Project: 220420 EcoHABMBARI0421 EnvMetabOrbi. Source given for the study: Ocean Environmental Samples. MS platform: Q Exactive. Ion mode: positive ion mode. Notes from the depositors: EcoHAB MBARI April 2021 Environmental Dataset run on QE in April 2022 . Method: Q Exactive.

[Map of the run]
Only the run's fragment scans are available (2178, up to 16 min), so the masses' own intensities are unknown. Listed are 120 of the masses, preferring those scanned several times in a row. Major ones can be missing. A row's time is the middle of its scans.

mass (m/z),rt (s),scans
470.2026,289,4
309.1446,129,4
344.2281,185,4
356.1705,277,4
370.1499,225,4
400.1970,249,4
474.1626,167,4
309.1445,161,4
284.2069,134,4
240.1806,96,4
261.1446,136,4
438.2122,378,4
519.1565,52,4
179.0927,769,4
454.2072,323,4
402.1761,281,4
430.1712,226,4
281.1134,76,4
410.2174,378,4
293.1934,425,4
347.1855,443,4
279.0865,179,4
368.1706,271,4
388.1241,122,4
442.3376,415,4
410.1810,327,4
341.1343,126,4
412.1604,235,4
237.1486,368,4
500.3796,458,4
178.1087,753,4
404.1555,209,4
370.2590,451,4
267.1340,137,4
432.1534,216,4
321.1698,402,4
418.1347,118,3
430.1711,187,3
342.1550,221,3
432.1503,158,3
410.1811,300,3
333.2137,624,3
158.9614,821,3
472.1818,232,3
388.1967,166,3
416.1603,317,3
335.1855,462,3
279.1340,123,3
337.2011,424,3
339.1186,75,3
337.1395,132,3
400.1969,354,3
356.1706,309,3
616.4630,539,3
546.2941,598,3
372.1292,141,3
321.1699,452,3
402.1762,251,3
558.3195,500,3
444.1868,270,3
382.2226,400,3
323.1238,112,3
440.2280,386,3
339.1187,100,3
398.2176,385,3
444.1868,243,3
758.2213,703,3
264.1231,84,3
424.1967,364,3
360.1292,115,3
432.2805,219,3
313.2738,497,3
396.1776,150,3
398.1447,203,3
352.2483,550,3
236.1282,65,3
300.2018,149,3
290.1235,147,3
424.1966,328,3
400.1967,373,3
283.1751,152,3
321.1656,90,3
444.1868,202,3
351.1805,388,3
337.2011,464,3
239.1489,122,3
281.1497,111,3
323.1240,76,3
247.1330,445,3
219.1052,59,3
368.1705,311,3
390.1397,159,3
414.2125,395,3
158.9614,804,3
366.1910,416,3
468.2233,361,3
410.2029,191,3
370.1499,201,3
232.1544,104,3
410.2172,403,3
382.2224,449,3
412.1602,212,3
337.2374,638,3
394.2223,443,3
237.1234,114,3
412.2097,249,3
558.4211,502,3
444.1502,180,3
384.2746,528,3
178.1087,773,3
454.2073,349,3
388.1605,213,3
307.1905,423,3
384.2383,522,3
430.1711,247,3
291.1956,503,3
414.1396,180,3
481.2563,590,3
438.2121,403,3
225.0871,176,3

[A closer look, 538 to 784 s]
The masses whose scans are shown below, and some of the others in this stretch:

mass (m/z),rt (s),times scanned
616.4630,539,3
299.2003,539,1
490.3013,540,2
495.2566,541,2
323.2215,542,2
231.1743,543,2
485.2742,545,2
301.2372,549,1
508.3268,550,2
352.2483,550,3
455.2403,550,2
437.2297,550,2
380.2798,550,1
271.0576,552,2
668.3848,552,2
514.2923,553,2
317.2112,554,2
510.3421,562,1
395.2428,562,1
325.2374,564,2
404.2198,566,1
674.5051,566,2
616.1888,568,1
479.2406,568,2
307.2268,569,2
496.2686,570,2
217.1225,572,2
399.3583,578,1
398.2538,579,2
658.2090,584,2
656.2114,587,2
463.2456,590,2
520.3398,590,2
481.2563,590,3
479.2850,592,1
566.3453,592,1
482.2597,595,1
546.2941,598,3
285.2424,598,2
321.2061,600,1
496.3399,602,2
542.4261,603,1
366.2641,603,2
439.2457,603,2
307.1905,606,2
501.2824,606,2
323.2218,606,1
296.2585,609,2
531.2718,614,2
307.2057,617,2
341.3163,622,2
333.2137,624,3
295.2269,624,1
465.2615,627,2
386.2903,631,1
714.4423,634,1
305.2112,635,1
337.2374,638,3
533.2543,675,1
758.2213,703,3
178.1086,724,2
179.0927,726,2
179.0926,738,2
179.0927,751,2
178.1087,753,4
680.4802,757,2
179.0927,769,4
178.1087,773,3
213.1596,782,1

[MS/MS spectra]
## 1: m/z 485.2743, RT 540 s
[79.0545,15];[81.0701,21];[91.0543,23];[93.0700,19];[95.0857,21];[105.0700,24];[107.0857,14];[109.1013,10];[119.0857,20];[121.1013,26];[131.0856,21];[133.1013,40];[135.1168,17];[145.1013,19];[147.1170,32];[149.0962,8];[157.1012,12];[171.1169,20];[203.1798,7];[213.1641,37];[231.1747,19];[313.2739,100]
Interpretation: A weak lead: MGMG 16:4, C25H40O9, [M+H]+. A better scan would help confirm this. Confidence 0.56.
Annotated peaks: 79.0545: C6H7+; 81.0701: C6H9+; 91.0543: C7H7+; 93.0700: C7H9+; 95.0857: C7H11+; 105.0700: C8H9+; 107.0857: C8H11+; 109.1013: C8H13+; 119.0857: C9H11+; 121.1013: C9H13+; 131.0856: C10H11+; 133.1013: C10H13+; 135.1168: C10H15+; 145.1013: C11H13+; 147.1170: C11H15+; 149.0962: C10H13O+; 157.1012: C12H13+; 171.1169: C13H15+; 203.1798: C15H23+; 213.1641: C16H21+; 231.1747: C16H23O+; 313.2739: C19H37O3+ (loss of C6H4O6)

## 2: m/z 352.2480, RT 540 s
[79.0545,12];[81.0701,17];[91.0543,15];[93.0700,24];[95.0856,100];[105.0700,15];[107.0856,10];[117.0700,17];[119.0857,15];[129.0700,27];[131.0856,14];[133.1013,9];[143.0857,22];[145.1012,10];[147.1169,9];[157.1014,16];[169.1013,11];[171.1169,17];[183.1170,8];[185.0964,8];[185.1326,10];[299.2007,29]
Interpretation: Ion C20H34NO4+, likely [M+NH4]+ of C20H30O4; structure open. Confidence 0.86.
Annotated peaks: 79.0545: C6H7+; 81.0701: C6H9+; 91.0543: C7H7+; 93.0700: C7H9+; 95.0856: C7H11+; 105.0700: C8H9+; 107.0856: C8H11+; 117.0700: C9H9+; 119.0857: C9H11+; 129.0700: C10H9+; 131.0856: C10H11+; 133.1013: C10H13+; 143.0857: C11H11+; 145.1012: C11H13+; 147.1169: C11H15+; 157.1014: C12H13+; 169.1013: C13H13+; 171.1169: C13H15+; 183.1170: C14H15+; 185.0964: C13H13O+; 185.1326: C14H17+; 299.2007: C20H27O2+ (loss of 2 H2O + NH3)

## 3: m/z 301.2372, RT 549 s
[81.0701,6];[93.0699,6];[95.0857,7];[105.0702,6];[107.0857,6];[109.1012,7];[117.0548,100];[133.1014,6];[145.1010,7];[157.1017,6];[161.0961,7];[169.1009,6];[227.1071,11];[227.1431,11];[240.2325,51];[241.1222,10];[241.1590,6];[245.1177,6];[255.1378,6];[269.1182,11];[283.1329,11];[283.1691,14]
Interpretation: Small ions: 117.0548 C5H9O3+, 109.1012 C8H13+, 95.0857 C7H11+, 93.0699 C7H9+, 81.0701 C6H9+.

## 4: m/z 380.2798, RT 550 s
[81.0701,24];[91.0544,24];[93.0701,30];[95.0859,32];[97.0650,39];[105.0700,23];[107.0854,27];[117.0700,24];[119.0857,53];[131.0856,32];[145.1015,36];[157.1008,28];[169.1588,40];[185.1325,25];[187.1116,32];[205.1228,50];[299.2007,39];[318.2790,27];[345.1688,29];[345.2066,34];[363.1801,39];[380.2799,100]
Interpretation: Ion formula C22H38NO4+; adduct and structure open. Confidence 1.00.
Annotated peaks: 81.0701: C6H9+; 91.0544: C7H7+; 93.0701: C7H9+; 95.0859: C7H11+; 97.0650: C6H9O+; 105.0700: C8H9+; 107.0854: C8H11+; 117.0700: C9H9+; 119.0857: C9H11+; 131.0856: C10H11+; 145.1015: C11H13+; 157.1008: C12H13+; 169.1588: C11H21O+; 185.1325: C14H17+; 187.1116: C13H15O+; 205.1228: C13H17O2+ (loss of C9H21NO2); 299.2007: C20H27O2+; 318.2790: C21H36NO+ (loss of CH2O3); 380.2799: C22H38NO4+ (precursor)

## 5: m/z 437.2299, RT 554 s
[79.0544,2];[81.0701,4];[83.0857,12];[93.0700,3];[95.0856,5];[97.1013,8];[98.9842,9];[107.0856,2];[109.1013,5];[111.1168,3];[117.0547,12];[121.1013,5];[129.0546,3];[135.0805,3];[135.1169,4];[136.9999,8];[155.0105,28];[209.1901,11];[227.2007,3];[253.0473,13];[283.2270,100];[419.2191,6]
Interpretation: Tentative composition C20H38O8P+. Confidence 0.55.
Annotated peaks: 83.0857: C6H11+; 95.0856: C7H11+; 97.1013: C7H13+; 98.9842: H4O4P+; 109.1013: C8H13+; 117.0547: C5H9O3+; 121.1013: C9H13+; 136.9999: C3H6O4P+; 155.0105: C3H8O5P+; 209.1901: C14H25O+; 253.0473: C8H14O7P+ (loss of C12H24O); 283.2270: C17H31O3+ (loss of C3H7O5P); 419.2191: C20H36O7P+ (loss of H2O)

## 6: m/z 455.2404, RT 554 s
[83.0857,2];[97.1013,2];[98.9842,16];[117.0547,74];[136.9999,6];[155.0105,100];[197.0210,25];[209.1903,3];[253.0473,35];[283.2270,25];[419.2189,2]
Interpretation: Probably LPG 14:1, C20H39O9P, as [M+H]+. Confidence 0.83.
Annotated peaks: 98.9842: H4O4P+; 117.0547: C5H9O3+; 136.9999: C3H6O4P+; 155.0105: C3H8O5P+; 197.0210: C5H10O6P+; 253.0473: C8H14O7P+; 283.2270: C17H31O3+ (loss of C3H9O6P)

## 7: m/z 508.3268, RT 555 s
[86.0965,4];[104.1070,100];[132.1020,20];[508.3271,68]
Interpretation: [M+H]+ of C28H45NO7; probably CCC=CCC=CCC=CCC=CCC=CCC(=O)OCC(O)COC(OCC[N+](C)(C)C)C(=O)[O-] or a near isomer. Confidence 0.71.
Annotated peaks: 104.1070: C5H14NO+; 132.1020: C6H14NO2+; 508.3271: C28H46NO7+ (precursor)

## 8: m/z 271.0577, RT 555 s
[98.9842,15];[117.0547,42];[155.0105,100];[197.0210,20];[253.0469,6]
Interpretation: Tentative formulas, best first: C8H16O8P+ 0.68; C13H12NaO5+ 0.29. The first would be C8H15O8P as [M+H]+. If C8H16O8P+: fragment formulas: 253.0469 C8H14O7P+, 197.0210 C5H10O6P+, 155.0105 C3H8O5P+, 117.0547 C5H9O3+, 98.9842 H4O4P+.

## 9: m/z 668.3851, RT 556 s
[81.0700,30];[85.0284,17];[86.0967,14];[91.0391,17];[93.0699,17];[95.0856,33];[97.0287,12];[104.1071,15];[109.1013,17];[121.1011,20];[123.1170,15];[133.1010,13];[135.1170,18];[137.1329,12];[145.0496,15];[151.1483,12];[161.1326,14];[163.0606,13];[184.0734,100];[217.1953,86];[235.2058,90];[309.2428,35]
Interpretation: Small ions: 163.0606 C6H11O5+, 161.1326 C12H17+, 151.1483 C11H19+, 145.0496 C6H9O4+, 137.1329 C10H17+, 135.1170 C10H15+, 133.1010 C10H13+, 123.1170 C9H15+, 121.1011 C9H13+, 109.1013 C8H13+, 104.1071 C5H14NO+, 97.0287 C5H5O2+, 95.0856 C7H11+, 93.0699 C7H9+, 91.0391 C3H7O3+, 86.0967 C5H12N+, 85.0284 C4H5O2+, 81.0700 C6H9+.

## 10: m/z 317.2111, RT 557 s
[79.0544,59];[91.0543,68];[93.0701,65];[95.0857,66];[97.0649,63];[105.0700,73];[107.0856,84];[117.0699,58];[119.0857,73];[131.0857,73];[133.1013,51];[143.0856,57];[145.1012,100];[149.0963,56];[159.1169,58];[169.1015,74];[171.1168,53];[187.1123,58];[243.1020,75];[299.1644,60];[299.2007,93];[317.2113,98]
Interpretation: This mass peaks at the same time as that of scan 2, and together they fit one molecule, C20H30O4, as [M+NH4]+ there and [M+H-H2O]+ here. So this ion is probably C20H29O3+.
Annotated peaks: 79.0544: C6H7+; 91.0543: C7H7+; 93.0701: C7H9+; 95.0857: C7H11+; 97.0649: C6H9O+; 105.0700: C8H9+; 107.0856: C8H11+; 117.0699: C9H9+; 119.0857: C9H11+ (loss of C11H18O3); 131.0857: C10H11+ (loss of C10H18O3); 133.1013: C10H13+ (loss of C10H16O3); 143.0856: C11H11+ (loss of C9H18O3); 145.1012: C11H13+ (loss of C9H16O3); 149.0963: C10H13O+ (loss of C10H16O2); 159.1169: C12H15+ (loss of C8H14O3); 169.1015: C13H13+ (loss of C7H16O3); 171.1168: C13H15+ (loss of C7H14O3); 187.1123: C13H15O+ (loss of C7H14O2); 299.2007: C20H27O2+ (loss of H2O); 317.2113: C20H29O3+ (precursor)

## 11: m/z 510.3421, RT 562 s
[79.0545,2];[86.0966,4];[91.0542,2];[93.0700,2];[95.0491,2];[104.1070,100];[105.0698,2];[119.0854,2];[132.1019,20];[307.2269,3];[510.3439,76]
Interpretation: [M+H]+ of C28H47NO7; probably LDGCC 18:4, CCC=CCC=CCC=CCC=CCCCCC(=O)OCC(O)COC(OCC[N+](C)(C)C)C(=O)[O-] or a near isomer. Confidence 0.76. Class: Fatty Acyls.
Annotated peaks: 104.1070: C5H14NO+; 132.1019: C6H14NO2+; 510.3439: C28H48NO7+ (precursor)

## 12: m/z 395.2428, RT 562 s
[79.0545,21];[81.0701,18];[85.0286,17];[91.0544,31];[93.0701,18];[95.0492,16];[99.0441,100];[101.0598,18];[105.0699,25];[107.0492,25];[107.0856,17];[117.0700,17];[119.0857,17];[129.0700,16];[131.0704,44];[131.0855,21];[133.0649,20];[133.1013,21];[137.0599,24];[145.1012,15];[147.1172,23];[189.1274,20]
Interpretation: Ion C22H35O6+, likely [M+H]+ of C22H34O6; structure open. Confidence 0.90.
Annotated peaks: 79.0545: C6H7+; 81.0701: C6H9+; 85.0286: C4H5O2+; 91.0544: C7H7+; 93.0701: C7H9+; 95.0492: C6H7O+; 99.0441: C5H7O2+; 101.0598: C5H9O2+; 105.0699: C8H9+; 107.0492: C7H7O+; 107.0856: C8H11+; 117.0700: C9H9+; 119.0857: C9H11+; 129.0700: C10H9+; 131.0704: C6H11O3+; 131.0855: C10H11+; 133.0649: C9H9O+; 133.1013: C10H13+; 137.0599: C8H9O2+; 145.1012: C11H13+; 147.1172: C11H15+; 189.1274: C13H17O+

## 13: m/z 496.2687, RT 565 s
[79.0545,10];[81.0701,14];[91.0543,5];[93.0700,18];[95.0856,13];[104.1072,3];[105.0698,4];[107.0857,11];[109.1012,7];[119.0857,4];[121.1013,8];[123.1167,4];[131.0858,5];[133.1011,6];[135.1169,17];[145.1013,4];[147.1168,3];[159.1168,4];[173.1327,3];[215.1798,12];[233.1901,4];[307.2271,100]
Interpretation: Tentative composition C22H43NO9P+. Another ion of the same compound would help confirm this. Confidence 0.56.
Annotated peaks: 79.0545: C6H7+; 81.0701: C6H9+; 91.0543: C7H7+; 93.0700: C7H9+; 95.0856: C7H11+; 107.0857: C8H11+; 109.1012: C8H13+; 119.0857: C9H11+; 121.1013: C9H13+; 131.0858: C10H11+; 133.1011: C10H13+; 135.1169: C10H15+; 215.1798: C16H23+; 233.1901: C16H25O+; 307.2271: C19H31O3+

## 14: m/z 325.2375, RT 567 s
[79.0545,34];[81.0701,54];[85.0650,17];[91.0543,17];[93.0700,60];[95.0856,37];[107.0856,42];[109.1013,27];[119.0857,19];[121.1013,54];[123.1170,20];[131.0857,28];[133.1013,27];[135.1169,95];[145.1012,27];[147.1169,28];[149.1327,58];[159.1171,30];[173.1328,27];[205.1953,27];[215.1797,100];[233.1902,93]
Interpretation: Probably MG 16:3, C19H32O4, as [M+H]+. Confidence 0.88.
Annotated peaks: 79.0545: C6H7+; 81.0701: C6H9+; 85.0650: C5H9O+; 91.0543: C7H7+; 93.0700: C7H9+; 95.0856: C7H11+; 107.0856: C8H11+; 109.1013: C8H13+; 119.0857: C9H11+; 121.1013: C9H13+; 123.1170: C9H15+; 131.0857: C10H11+; 133.1013: C10H13+ (loss of C9H20O4); 135.1169: C10H15+ (loss of C9H18O4); 145.1012: C11H13+; 147.1169: C11H15+ (loss of C8H18O4); 149.1327: C11H17+ (loss of C8H16O4); 159.1171: C12H15+; 173.1328: C13H17+; 205.1953: C15H25+ (loss of C4H8O4); 215.1797: C16H23+; 233.1902: C16H25O+ (loss of C3H8O3)

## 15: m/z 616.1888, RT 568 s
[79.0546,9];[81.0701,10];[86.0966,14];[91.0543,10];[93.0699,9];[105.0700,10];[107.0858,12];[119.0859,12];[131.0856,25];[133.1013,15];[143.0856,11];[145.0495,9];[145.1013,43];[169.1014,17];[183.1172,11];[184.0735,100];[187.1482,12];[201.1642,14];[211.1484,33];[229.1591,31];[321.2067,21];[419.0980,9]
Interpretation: Small ions: 169.1014 C13H13+, 145.1013 C11H13+, 145.0495 C6H9O4+, 143.0856 C11H11+, 133.1013 C10H13+, 131.0856 C10H11+, 119.0859 C9H11+, 107.0858 C8H11+, 105.0700 C8H9+, 93.0699 C7H9+, 91.0543 C7H7+, 86.0966 C5H12N+, 81.0701 C6H9+, 79.0546 C6H7+. Tentative formulas, best first: C26H34NO16+ 0.44.

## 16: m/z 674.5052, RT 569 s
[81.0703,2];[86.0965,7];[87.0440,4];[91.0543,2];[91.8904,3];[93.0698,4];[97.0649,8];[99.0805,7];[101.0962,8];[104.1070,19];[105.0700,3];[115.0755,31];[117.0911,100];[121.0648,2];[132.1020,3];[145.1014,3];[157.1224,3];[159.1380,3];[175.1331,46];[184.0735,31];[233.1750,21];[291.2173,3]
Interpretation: Small ions: 117.0911 C6H13O2+, 115.0755 C6H11O2+, 104.1070 C5H14NO+, 101.0962 C6H13O+, 99.0805 C6H11O+, 97.0649 C6H9O+, 86.0965 C5H12N+.

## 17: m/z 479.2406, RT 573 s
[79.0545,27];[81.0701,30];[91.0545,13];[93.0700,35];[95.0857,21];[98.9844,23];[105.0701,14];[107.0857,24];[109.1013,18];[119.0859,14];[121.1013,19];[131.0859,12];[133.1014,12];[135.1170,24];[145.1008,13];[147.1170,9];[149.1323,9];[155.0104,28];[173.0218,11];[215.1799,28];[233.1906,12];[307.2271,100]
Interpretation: Probably LPG 16:3, C22H39O9P, as [M+H]+. Confidence 0.86.
Annotated peaks: 79.0545: C6H7+; 81.0701: C6H9+; 91.0545: C7H7+; 93.0700: C7H9+; 95.0857: C7H11+; 98.9844: H4O4P+; 105.0701: C8H9+; 107.0857: C8H11+; 109.1013: C8H13+; 119.0859: C9H11+; 121.1013: C9H13+; 131.0859: C10H11+; 133.1014: C10H13+; 135.1170: C10H15+; 145.1008: C11H13+; 147.1170: C11H15+; 149.1323: C11H17+; 155.0104: C3H8O5P+; 173.0218: C3H10O6P+; 215.1799: C16H23+; 233.1906: C16H25O+; 307.2271: C19H31O3+ (loss of C3H9O6P)

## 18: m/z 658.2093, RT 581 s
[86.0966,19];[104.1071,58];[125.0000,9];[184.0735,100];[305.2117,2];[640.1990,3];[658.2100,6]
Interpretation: Small ions: 104.1071 C5H14NO+, 86.0966 C5H12N+.

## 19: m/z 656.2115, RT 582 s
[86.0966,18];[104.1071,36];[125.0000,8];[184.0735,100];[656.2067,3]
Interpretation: Small ions: 104.1071 C5H14NO+, 86.0966 C5H12N+.

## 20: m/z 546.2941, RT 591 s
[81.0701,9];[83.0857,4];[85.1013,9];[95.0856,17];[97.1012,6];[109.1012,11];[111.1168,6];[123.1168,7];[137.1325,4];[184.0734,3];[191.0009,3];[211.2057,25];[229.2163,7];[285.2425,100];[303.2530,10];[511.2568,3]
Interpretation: A weak lead: SQMG 14:0, C23H44O11S, [M+NH4]+. Confidence 0.67.
Annotated peaks: 81.0701: C6H9+; 85.1013: C6H13+; 95.0856: C7H11+; 97.1012: C7H13+; 109.1012: C8H13+; 111.1168: C8H15+; 123.1168: C9H15+; 137.1325: C10H17+; 211.2057: C14H27O+; 229.2163: C14H29O2+; 285.2425: C17H33O3+; 303.2530: C17H35O4+

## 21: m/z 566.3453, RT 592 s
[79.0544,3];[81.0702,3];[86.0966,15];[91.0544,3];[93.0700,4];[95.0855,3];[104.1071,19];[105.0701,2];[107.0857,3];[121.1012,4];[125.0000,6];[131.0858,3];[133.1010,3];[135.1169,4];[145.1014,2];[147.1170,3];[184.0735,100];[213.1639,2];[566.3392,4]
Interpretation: A weak lead: PC 19:1;O, C27H52NO9P, [M+H]+. Confidence 0.84.
Annotated peaks: 86.0966: C5H12N+; 93.0700: C7H9+; 104.1071: C5H14NO+; 121.1012: C9H13+; 125.0000: C2H6O4P+; 184.0735: C5H15NO4P+; 566.3392: C27H53NO9P+ (precursor)

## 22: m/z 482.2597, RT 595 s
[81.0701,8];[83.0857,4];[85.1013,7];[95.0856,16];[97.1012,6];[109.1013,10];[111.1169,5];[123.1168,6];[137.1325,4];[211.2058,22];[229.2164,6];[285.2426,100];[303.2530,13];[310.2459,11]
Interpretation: Probably LPG 16:2, C22H41O9P, as [M+H]+. What was isolated is the M+1 isotope of that ion. Confidence 0.82.

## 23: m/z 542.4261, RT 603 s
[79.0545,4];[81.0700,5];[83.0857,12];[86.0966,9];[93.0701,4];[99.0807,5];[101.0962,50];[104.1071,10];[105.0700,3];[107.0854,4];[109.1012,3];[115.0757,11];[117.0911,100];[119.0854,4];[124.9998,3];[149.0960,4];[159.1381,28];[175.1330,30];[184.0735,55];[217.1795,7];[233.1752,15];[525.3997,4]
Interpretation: Small ions: 159.1381 C9H19O2+, 117.0911 C6H13O2+, 115.0757 C6H11O2+, 104.1071 C5H14NO+, 101.0962 C6H13O+, 86.0966 C5H12N+, 83.0857 C6H11+.

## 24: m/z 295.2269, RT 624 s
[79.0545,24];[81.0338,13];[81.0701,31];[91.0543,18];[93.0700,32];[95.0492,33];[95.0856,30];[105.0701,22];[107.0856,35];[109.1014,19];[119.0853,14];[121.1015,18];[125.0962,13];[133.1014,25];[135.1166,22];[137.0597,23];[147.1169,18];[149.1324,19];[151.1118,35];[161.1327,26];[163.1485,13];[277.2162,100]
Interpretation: A weak lead: FA 18:3;O, C18H30O3, [M+H]+. Confidence 0.54.
Annotated peaks: 79.0545: C6H7+; 81.0338: C5H5O+; 81.0701: C6H9+; 91.0543: C7H7+; 93.0700: C7H9+; 95.0492: C6H7O+; 95.0856: C7H11+; 105.0701: C8H9+ (loss of C10H22O3); 107.0856: C8H11+ (loss of C10H20O3); 109.1014: C8H13+ (loss of C10H18O3); 119.0853: C9H11+ (loss of C9H20O3); 121.1015: C9H13+ (loss of C9H18O3); 125.0962: C8H13O+ (loss of C10H18O2); 133.1014: C10H13+ (loss of C8H18O3); 135.1166: C10H15+ (loss of C8H16O3); 137.0597: C8H9O2+ (loss of C10H22O); 147.1169: C11H15+ (loss of C7H16O3); 149.1324: C11H17+ (loss of C7H14O3); 151.1118: C10H15O+ (loss of C8H16O2); 161.1327: C12H17+ (loss of C6H14O3); 163.1485: C12H19+ (loss of C6H12O3); 277.2162: C18H29O2+ (loss of H2O)

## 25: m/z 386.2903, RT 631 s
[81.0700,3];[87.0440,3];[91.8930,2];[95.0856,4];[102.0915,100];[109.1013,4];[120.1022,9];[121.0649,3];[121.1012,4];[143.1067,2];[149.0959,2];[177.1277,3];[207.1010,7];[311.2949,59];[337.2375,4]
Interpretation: Tentative composition C21H40NO5+. Confidence 0.85.
Annotated peaks: 95.0856: C7H11+; 102.0915: C5H12NO+; 120.1022: C5H14NO2+; 207.1010: C12H15O3+; 311.2949: C20H39O2+ (loss of CHNO3); 337.2375: C20H33O4+
Candidates, with the chance of each: Carboprost, CCCCCC(C)(O)C=CC1C(O)CC(O)C1CC=CCCCC(=O)O as [M+NH4]+: 0.24; CCCCCCCC(=O)OC1(C(=O)OC)CC(C)(C)N(CCO)C(C)(C)C1 as [M+H]+: 0.04; 15(S)-15-methyl Prostaglandin E1, CCCCCC(C)(O)C=CC1C(O)CC(=O)C1CCCCCCC(=O)O as [M+NH4]+: 0.03; not listed: 0.69

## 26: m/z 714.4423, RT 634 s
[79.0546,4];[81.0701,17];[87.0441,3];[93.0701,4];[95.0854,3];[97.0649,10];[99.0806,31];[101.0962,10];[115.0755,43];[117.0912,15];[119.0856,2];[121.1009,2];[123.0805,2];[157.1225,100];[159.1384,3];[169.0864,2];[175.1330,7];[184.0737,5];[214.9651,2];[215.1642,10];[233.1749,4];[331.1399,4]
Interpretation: Tentative composition C37H64NO12+. Confidence 0.54.
Annotated peaks: 81.0701: C6H9+; 93.0701: C7H9+; 97.0649: C6H9O+; 99.0806: C6H11O+; 101.0962: C6H13O+; 115.0755: C6H11O2+; 117.0912: C6H13O2+; 157.1225: C9H17O2+; 175.1330: C9H19O3+; 215.1642: C12H23O3+; 331.1399: C15H23O8+

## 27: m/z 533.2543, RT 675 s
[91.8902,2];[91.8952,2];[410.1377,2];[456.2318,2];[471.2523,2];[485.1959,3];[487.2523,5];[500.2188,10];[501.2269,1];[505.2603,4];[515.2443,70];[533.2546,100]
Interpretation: Ion C33H33N4O3+, likely [M+H]+ of C33H32N4O3; structure open. Confidence 0.80. Class: Tetrapyrroles and derivatives.
Annotated peaks: 505.2603: C32H33N4O2+ (loss of CO); 515.2443: C33H31N4O2+ (loss of H2O); 533.2546: C33H33N4O3+ (precursor)

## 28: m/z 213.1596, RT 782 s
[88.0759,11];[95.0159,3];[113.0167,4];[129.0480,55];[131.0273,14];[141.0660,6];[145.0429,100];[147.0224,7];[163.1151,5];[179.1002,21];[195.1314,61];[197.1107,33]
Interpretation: Small ions: 141.0660 C6H9N2O2+, 88.0759 C4H10NO+.

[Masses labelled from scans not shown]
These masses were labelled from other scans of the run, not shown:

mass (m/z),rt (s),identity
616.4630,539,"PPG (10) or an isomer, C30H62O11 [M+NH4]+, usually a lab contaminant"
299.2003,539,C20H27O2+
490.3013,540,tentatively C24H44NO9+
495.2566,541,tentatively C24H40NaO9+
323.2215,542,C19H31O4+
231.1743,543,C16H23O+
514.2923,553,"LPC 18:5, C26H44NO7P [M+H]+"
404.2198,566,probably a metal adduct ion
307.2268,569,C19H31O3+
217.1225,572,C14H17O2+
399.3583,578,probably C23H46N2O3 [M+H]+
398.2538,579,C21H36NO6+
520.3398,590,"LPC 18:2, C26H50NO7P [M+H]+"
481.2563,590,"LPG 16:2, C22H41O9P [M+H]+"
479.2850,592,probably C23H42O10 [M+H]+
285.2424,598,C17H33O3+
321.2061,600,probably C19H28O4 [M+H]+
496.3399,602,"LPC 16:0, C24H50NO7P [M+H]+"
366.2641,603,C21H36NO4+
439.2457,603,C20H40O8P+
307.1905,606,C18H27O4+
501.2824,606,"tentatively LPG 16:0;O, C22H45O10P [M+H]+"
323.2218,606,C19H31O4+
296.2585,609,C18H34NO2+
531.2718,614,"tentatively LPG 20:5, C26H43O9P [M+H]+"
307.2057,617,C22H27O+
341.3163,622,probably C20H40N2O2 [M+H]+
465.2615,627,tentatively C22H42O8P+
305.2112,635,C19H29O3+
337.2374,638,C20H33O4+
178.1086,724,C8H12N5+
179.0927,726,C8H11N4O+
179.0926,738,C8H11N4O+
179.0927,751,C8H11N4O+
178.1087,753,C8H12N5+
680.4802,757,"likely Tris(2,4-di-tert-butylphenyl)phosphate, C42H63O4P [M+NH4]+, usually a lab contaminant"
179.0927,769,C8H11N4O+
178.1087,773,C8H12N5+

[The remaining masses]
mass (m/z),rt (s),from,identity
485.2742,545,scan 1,"tentatively MGMG 16:4, C25H40O9 [M+H]+"
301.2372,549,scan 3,unlabelled
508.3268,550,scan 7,"likely CCC=CCC=CCC=CCC=CCC=CCC(=O)OCC(O)COC(OCC[N+](C)(C)C)C(=O)[O-] or an isomer, C28H45NO7 [M+H]+"
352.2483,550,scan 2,probably C20H30O4 [M+NH4]+
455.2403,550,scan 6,"likely LPG 14:1, C20H39O9P [M+H]+"
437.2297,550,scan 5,tentatively C20H38O8P+
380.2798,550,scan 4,C22H38NO4+
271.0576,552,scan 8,unlabelled
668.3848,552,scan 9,unlabelled
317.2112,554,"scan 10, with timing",probably [M+H-H2O]+ of the molecule that gives 352.2483 (C20H30O4)
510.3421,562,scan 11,"likely LDGCC 18:4 or an isomer, C28H47NO7 [M+H]+"
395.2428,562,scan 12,probably C22H34O6 [M+H]+
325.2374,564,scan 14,"likely MG 16:3, C19H32O4 [M+H]+"
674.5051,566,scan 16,unlabelled
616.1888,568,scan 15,unlabelled
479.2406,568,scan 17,"likely LPG 16:3, C22H39O9P [M+H]+"
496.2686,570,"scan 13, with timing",probably [M+NH4]+ of the molecule that gives 479.2406 (likely LPG 16:3)
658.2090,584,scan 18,unlabelled
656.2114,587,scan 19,unlabelled
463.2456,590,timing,probably [M+H-H2O]+ of the molecule that gives 481.2563 (LPG 16:2)
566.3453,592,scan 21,"tentatively PC 19:1;O, C27H52NO9P [M+H]+"
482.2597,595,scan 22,perhaps an isotope peak of C22H42O9P+
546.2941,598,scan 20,"tentatively SQMG 14:0, C23H44O11S [M+NH4]+"
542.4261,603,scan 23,unlabelled
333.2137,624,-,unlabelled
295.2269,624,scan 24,"tentatively FA 18:3;O, C18H30O3 [M+H]+"
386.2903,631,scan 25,tentatively C21H40NO5+
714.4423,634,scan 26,tentatively C37H64NO12+
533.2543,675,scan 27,probably C33H32N4O3 [M+H]+
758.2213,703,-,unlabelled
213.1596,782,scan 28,unlabelled

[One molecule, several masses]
- At 550 s, 2 masses probably come from one molecule, C20H30O4: 352.2483 [M+NH4]+ and 317.2112 [M+H-H2O]+.
- At 568 s, 2 masses probably come from one molecule, likely LPG 16:3 (C22H39O9P): 479.2406 [M+H]+ and 496.2686 [M+NH4]+.
- At 590 s, 2 masses probably come from one molecule, LPG 16:2 (C22H41O9P): 481.2563 [M+H]+ and 463.2456 [M+H-H2O]+.